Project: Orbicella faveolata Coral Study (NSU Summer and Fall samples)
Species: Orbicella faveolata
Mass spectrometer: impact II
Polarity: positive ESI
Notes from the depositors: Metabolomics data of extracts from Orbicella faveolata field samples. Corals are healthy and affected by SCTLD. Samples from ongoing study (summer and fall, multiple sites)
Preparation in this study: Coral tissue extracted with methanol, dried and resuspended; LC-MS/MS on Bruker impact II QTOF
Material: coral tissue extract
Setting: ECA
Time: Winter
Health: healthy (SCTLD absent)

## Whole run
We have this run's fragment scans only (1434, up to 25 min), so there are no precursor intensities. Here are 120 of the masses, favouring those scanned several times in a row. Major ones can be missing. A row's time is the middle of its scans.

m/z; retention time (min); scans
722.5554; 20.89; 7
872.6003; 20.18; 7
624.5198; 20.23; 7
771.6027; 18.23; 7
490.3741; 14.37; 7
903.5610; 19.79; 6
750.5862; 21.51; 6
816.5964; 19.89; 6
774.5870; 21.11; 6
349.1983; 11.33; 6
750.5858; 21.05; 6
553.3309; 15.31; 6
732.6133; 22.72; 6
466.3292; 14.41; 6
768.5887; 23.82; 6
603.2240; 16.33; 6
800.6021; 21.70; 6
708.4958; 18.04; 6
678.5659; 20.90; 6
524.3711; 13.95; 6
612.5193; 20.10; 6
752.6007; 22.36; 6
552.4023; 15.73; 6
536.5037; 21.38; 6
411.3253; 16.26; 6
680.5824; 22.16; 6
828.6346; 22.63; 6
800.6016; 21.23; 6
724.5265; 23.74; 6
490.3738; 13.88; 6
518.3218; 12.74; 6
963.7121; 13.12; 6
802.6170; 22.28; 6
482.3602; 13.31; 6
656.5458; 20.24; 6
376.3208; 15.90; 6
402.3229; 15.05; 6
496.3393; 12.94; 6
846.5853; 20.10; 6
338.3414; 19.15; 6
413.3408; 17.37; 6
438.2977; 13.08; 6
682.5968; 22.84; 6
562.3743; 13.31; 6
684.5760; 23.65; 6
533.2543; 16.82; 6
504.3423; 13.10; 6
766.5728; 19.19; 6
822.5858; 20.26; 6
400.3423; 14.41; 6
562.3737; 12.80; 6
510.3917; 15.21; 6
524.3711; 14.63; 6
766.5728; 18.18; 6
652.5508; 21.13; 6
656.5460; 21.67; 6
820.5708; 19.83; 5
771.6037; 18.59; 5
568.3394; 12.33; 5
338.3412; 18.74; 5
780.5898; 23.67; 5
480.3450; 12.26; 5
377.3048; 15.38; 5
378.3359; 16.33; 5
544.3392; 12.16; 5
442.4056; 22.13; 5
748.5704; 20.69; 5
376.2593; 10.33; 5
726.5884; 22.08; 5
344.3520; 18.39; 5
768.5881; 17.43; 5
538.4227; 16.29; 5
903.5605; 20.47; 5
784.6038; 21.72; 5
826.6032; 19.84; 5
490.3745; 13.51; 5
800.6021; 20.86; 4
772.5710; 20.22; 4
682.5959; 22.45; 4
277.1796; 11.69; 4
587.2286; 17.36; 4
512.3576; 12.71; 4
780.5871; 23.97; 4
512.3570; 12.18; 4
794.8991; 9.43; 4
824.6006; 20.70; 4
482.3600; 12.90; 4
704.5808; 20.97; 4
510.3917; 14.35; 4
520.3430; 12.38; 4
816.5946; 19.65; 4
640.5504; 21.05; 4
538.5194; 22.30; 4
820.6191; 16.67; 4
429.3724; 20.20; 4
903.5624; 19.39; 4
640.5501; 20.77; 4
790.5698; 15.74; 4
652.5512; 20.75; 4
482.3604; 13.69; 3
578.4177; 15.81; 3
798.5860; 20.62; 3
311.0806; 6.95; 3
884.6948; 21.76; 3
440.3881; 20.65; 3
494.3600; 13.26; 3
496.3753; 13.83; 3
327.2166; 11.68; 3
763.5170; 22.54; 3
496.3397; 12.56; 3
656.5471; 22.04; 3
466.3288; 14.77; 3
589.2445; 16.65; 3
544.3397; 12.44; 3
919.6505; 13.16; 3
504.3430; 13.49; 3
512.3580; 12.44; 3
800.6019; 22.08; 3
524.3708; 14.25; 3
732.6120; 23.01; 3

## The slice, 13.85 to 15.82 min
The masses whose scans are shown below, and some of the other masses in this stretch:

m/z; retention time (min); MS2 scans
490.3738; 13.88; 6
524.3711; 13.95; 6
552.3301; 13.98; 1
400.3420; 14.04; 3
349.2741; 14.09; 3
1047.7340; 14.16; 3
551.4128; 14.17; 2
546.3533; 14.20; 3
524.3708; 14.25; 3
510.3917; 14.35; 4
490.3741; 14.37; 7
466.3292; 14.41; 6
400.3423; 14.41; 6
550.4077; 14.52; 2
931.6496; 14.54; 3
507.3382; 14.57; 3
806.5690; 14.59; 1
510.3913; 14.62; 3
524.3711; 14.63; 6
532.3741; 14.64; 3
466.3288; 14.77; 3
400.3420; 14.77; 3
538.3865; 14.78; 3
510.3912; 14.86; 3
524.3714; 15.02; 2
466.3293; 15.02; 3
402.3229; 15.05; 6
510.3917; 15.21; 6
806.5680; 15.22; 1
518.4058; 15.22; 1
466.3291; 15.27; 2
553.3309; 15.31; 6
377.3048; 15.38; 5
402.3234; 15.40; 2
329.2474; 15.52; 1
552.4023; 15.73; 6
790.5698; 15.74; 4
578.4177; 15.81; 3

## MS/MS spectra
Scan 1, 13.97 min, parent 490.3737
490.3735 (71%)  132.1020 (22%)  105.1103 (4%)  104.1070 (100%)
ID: [M+H]+ of C26H51NO7; probably LDGCC 16:0, CCCCCCCCCCCCCCCC(=O)OCC(O)COC(OCC[N+](C)(C)C)C(=O)[O-] or a near isomer.
Assigned peaks:
m/z 490.3735 C26H52NO7+ precursor
m/z 132.1020 C6H14NO2+
m/z 104.1070 C5H14NO+

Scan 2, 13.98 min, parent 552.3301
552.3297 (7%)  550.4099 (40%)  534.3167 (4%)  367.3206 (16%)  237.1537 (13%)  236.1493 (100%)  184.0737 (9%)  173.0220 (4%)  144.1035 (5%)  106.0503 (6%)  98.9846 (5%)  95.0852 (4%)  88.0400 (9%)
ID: A weak lead: LPS 20:1, C26H50NO9P, [M+H]+.
Assigned peaks:
m/z 552.3297 C26H51NO9P+ precursor
m/z 367.3206 C23H43O3+
m/z 236.1493 C10H22NO5+
m/z 173.0220 C3H10O6P+
m/z 106.0503 C3H8NO3+
m/z 98.9846 H4O4P+
m/z 95.0852 C7H11+
m/z 88.0400 C3H6NO2+

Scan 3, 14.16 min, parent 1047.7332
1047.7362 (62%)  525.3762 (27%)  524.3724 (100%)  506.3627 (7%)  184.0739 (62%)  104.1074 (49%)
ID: The ion is C52H109N2O14P2+.

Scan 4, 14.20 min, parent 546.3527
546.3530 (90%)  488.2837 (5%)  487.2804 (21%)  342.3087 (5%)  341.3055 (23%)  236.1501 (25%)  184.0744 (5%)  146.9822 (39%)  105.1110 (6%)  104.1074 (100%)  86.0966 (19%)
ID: Ion C26H54NNaO7P+, likely [M+Na]+ of C26H54NO7P; structure open. Likely class: Glycerophospholipids.
Assigned peaks:
m/z 546.3530 C26H54NNaO7P+ precursor
m/z 487.2804 C23H45NaO7P+ loss of C3H9N
m/z 341.3055 C21H41O3+
m/z 146.9822 C2H5NaO4P+
m/z 104.1074 C5H14NO+
m/z 86.0966 C5H12N+

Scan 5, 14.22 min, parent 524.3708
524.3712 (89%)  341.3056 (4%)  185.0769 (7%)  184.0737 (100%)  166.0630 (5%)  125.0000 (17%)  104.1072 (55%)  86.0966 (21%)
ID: Comes out with scan 4, and the two masses fit one molecule, C26H54NO7P, as [M+Na]+ there and [M+H]+ here. [M+H]+ of LPC 18:0, C26H54NO7P (rule-based lipid annotation). Branching and the place of the chain on the backbone are not determined.
Assigned peaks:
m/z 524.3712 C26H55NO7P+ precursor
m/z 341.3056 C21H41O3+
m/z 166.0630 C5H13NO3P+
m/z 125.0000 C2H6O4P+
m/z 104.1072 C5H14NO+
m/z 86.0966 C5H12N+

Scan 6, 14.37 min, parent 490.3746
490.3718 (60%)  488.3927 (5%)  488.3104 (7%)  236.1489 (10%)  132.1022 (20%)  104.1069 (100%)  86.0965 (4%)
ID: [M+H]+ of C26H51NO7; probably LDGCC 16:0, CCCCCCCCCCCCCCCC(=O)OCC(O)COC(OCC[N+](C)(C)C)C(=O)[O-] or a near isomer.
Assigned peaks:
m/z 490.3718 C26H52NO7+ precursor
m/z 236.1489 C10H22NO5+
m/z 132.1022 C6H14NO2+
m/z 104.1069 C5H14NO+
m/z 86.0965 C5H12N+

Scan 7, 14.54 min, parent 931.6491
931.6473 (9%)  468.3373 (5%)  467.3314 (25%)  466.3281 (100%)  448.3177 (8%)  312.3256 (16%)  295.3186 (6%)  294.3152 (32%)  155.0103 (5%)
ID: Tentative composition C46H97N2O12P2+.
Assigned peaks:
m/z 931.6473 C46H97N2O12P2+ precursor
m/z 466.3281 C23H49NO6P+
m/z 448.3177 C23H47NO5P+
m/z 312.3256 C20H42NO+
m/z 294.3152 C20H40N+
m/z 155.0103 C3H8O5P+

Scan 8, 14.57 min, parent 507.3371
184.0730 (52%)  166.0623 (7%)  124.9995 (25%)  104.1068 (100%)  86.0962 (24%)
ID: By mass alone: 104.1068 C5H14NO+, 86.0962 C5H12N+. Commonly read as 104.1068 (choline), though other structures fit.

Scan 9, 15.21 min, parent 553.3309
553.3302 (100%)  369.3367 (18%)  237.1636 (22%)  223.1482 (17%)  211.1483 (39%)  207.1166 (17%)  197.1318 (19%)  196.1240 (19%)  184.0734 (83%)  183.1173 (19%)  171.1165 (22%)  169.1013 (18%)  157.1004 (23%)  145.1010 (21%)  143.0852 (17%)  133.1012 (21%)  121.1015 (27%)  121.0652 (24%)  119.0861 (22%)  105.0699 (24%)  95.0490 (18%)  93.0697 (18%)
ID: Ranked ion formulas (unconfirmed): C37H45O4+ 0.78. Assuming C37H45O4+: assigned ions: 237.1636 C18H21+, 223.1482 C17H19+, 211.1483 C16H19+, 207.1166 C16H15+, 197.1318 C15H17+, 183.1173 C14H15+, 171.1165 C13H15+, 169.1013 C13H13+, 157.1004 C12H13+, 145.1010 C11H13+, 143.0852 C11H11+, 133.1012 C10H13+, 121.1015 C9H13+, 121.0652 C8H9O+, 119.0861 C9H11+, 105.0699 C8H9+, 95.0490 C6H7O+, 93.0697 C7H9+.

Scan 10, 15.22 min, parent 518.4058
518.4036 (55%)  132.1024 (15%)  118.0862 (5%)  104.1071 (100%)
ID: [M+H]+ of C28H55NO7; a weak lead is LDGCC 18:0, CCCCCCCCCCCCCCCCCC(=O)OCC(O)COC(OCC[N+](C)(C)C)C(=O)[O-] or something close to it. This scan alone may not settle the call.
Assigned peaks:
m/z 518.4036 C28H56NO7+ precursor
m/z 132.1024 C6H14NO2+
m/z 118.0862 C5H12NO2+
m/z 104.1071 C5H14NO+

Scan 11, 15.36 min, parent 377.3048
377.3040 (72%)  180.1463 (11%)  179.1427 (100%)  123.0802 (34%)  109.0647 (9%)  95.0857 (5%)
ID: Ion C24H41O3+, likely [M+H]+ of C24H40O3; structure open.
Possible structures for C24H40O3 [M+H]+ (probability):
CCCCCc1oc(C=CCCCCCCCCCCC(=O)O)c(C)c1C (in silico), p=14%
something else, p=86%
Assigned peaks:
m/z 377.3040 C24H41O3+ precursor
m/z 179.1427 C12H19O+
m/z 123.0802 C8H11O+
m/z 109.0647 C7H9O+
m/z 95.0857 C7H11+

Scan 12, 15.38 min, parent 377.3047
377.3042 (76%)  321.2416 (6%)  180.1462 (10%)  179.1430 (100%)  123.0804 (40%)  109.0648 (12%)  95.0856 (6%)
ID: Ion C24H41O3+, likely [M+H]+ of C24H40O3; structure open.
Possible structures for C24H40O3 [M+H]+ (probability):
CCCCCc1oc(C=CCCCCCCCCCCC(=O)O)c(C)c1C (in silico), p=14%
something else, p=86%
Assigned peaks:
m/z 377.3042 C24H41O3+ precursor
m/z 321.2416 C20H33O3+ loss of C4H8
m/z 179.1430 C12H19O+
m/z 123.0804 C8H11O+
m/z 109.0648 C7H9O+
m/z 95.0856 C7H11+

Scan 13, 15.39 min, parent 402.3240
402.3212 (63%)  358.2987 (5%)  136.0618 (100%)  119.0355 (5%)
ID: Ion C23H40N5O+, likely [M+H]+ of C23H39N5O; structure open.
Possible structures for C23H39N5O [M+H]+ (probability):
CCCCCCCCCCCCCCCCCC(=O)Nc1ncnc2nc[nH]c12 (in silico), p=20%
something else, p=80%
Assigned peaks:
m/z 402.3212 C23H40N5O+ precursor
m/z 136.0618 C5H6N5+
m/z 119.0355 C5H3N4+

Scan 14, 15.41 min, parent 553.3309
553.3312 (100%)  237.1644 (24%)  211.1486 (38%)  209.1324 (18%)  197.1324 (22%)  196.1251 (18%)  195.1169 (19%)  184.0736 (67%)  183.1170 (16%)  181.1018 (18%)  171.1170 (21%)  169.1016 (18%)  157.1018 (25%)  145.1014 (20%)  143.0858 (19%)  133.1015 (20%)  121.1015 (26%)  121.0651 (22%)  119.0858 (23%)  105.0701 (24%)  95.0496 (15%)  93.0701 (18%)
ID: Ranked ion formulas (unconfirmed): C37H45O4+ 0.77. Top candidate: [M+H]+ of C37H44O4. Assuming C37H45O4+: assigned product ions: 237.1644 C18H21+, 211.1486 C16H19+, 209.1324 C16H17+, 197.1324 C15H17+, 195.1169 C15H15+, 183.1170 C14H15+, 181.1018 C14H13+, 171.1170 C13H15+, 169.1016 C13H13+, 157.1018 C12H13+, 145.1014 C11H13+, 143.0858 C11H11+, 133.1015 C10H13+, 121.1015 C9H13+, 121.0651 C8H9O+, 119.0858 C9H11+, 105.0701 C8H9+, 95.0496 C6H7O+, 93.0701 C7H9+.

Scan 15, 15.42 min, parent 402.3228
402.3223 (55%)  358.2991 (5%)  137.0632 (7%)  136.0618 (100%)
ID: Ion C23H40N5O+, likely [M+H]+ of C23H39N5O; structure open.
Possible structures for C23H39N5O [M+H]+ (probability):
CCCCCCCCCCCCCCCCCC(=O)Nc1ncnc2nc[nH]c12 (in silico), p=20%
something else, p=80%
Assigned peaks:
m/z 402.3223 C23H40N5O+ precursor
m/z 136.0618 C5H6N5+

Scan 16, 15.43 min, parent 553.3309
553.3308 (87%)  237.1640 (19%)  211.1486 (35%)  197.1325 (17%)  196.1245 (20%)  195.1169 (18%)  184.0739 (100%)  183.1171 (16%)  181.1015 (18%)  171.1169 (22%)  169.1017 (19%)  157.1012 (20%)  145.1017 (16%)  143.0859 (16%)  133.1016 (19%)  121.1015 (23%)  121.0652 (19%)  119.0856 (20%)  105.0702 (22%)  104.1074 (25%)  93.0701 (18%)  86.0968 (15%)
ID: By mass alone: 171.1169 C13H15+, 169.1017 C13H13+, 157.1012 C12H13+, 145.1017 C11H13+, 143.0859 C11H11+, 133.1016 C10H13+, 121.1015 C9H13+, 121.0652 C8H9O+, 119.0856 C9H11+, 105.0702 C8H9+, 104.1074 C5H14NO+, 93.0701 C7H9+, 86.0968 C5H12N+. Commonly read as 104.1074 (choline), though other structures fit.

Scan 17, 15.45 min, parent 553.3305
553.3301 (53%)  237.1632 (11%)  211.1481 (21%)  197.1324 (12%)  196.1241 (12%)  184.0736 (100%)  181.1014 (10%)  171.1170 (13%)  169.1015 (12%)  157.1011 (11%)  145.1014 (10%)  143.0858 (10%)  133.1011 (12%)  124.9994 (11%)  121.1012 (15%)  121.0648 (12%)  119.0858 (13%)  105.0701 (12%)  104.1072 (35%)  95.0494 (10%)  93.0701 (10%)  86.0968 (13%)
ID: By mass alone: 171.1170 C13H15+, 169.1015 C13H13+, 157.1011 C12H13+, 145.1014 C11H13+, 143.0858 C11H11+, 133.1011 C10H13+, 121.1012 C9H13+, 121.0648 C8H9O+, 119.0858 C9H11+, 105.0701 C8H9+, 104.1072 C5H14NO+, 95.0494 C6H7O+, 93.0701 C7H9+, 86.0968 C5H12N+. Commonly read as 104.1072 (choline), though other structures fit.

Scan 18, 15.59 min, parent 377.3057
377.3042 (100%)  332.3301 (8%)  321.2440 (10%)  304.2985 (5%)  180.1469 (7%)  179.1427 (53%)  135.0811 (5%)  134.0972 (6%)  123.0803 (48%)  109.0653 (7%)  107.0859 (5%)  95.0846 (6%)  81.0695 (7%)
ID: Tentative composition C24H41O3+.
Assigned peaks:
m/z 377.3042 C24H41O3+ precursor
m/z 321.2440 C20H33O3+ loss of C4H8
m/z 179.1427 C12H19O+
m/z 135.0811 C9H11O+
m/z 123.0803 C8H11O+
m/z 109.0653 C7H9O+
m/z 107.0859 C8H11+
m/z 95.0846 C7H11+
m/z 81.0695 C6H9+

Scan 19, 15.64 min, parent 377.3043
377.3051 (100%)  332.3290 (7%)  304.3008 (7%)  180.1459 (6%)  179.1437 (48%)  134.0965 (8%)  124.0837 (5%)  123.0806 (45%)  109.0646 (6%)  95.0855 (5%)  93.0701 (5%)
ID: Tentative composition C24H41O3+.
Assigned peaks:
m/z 377.3051 C24H41O3+ precursor
m/z 179.1437 C12H19O+
m/z 123.0806 C8H11O+
m/z 109.0646 C7H9O+
m/z 95.0855 C7H11+
m/z 93.0701 C7H9+

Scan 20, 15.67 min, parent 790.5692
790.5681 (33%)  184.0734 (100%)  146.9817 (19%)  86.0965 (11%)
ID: Tentative composition C44H82NNaO7P+. Likely class: Glycerophospholipids.
Assigned peaks:
m/z 790.5681 C44H82NNaO7P+ precursor
m/z 146.9817 C2H5NaO4P+
m/z 86.0965 C5H12N+

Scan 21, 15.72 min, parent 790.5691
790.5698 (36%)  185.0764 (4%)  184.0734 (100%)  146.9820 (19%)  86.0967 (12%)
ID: Tentative composition C44H82NNaO7P+. Likely class: Glycerophospholipids.
Assigned peaks:
m/z 790.5698 C44H82NNaO7P+ precursor
m/z 146.9820 C2H5NaO4P+
m/z 86.0967 C5H12N+

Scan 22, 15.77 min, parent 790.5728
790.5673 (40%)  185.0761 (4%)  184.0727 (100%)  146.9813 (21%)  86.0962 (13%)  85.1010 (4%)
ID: Tentative composition C44H82NNaO7P+. Likely class: Glycerophospholipids.
Assigned peaks:
m/z 790.5673 C44H82NNaO7P+ precursor
m/z 146.9813 C2H5NaO4P+
m/z 86.0962 C5H12N+
m/z 85.1010 C6H13+

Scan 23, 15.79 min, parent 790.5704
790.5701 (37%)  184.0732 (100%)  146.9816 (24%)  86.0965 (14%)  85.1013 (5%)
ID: Tentative composition C44H82NNaO7P+. Likely class: Glycerophospholipids.
Assigned peaks:
m/z 790.5701 C44H82NNaO7P+ precursor
m/z 146.9816 C2H5NaO4P+
m/z 86.0965 C5H12N+
m/z 85.1013 C6H13+

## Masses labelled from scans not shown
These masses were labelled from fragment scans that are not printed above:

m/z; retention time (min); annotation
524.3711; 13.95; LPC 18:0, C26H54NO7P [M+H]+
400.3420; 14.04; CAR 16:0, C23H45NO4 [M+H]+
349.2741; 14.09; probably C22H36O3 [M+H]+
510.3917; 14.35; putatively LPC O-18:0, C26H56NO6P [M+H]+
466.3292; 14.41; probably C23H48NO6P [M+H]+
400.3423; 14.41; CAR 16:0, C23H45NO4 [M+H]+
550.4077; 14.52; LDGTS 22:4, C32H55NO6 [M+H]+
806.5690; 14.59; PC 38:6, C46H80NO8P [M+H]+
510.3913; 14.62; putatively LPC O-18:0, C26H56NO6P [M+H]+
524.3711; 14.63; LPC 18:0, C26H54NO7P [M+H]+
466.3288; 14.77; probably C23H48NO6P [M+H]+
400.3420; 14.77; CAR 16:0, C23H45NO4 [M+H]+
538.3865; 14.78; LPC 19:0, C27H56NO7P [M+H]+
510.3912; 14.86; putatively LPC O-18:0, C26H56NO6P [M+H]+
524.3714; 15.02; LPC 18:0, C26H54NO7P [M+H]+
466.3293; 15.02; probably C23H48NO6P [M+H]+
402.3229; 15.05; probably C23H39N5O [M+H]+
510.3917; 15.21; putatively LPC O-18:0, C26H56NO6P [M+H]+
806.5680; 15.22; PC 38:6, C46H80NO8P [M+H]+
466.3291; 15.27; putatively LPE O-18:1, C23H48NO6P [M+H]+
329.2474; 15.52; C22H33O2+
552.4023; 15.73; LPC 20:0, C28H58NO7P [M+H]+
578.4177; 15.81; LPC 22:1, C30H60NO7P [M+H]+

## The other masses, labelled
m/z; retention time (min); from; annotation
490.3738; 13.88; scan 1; likely LDGCC 16:0 or an isomer, C26H51NO7 [M+H]+
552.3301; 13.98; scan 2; tentatively LPS 20:1, C26H50NO9P [M+H]+
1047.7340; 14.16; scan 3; probably C52H109N2O14P2+
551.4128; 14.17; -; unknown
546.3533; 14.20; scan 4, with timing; probably [M+Na]+ of the molecule that gives 524.3708 (LPC 18:0)
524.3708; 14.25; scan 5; LPC 18:0, C26H54NO7P [M+H]+
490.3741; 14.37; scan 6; likely LDGCC 16:0 or an isomer, C26H51NO7 [M+H]+
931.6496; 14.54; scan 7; tentatively C46H97N2O12P2+
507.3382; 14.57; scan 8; unknown
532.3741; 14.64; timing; probably [M+Na]+ of the molecule that gives 510.3913 (putatively LPC O-18:0)
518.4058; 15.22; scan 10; tentatively LDGCC 18:0 or an isomer, C28H55NO7 [M+H]+
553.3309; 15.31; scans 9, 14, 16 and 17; unknown
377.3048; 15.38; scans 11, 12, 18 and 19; probably C24H40O3 [M+H]+
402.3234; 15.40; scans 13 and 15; probably C23H39N5O [M+H]+
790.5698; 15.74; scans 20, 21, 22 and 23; tentatively C44H82NNaO7P+

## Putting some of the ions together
- At 14.25 min, 2 masses probably come from one molecule, LPC 18:0 (C26H54NO7P): 524.3708 [M+H]+ and 546.3533 [M+Na]+.
- At 14.62 min, 2 masses probably come from one molecule, putatively LPC O-18:0 (C26H56NO6P): 510.3913 [M+H]+ and 532.3741 [M+Na]+.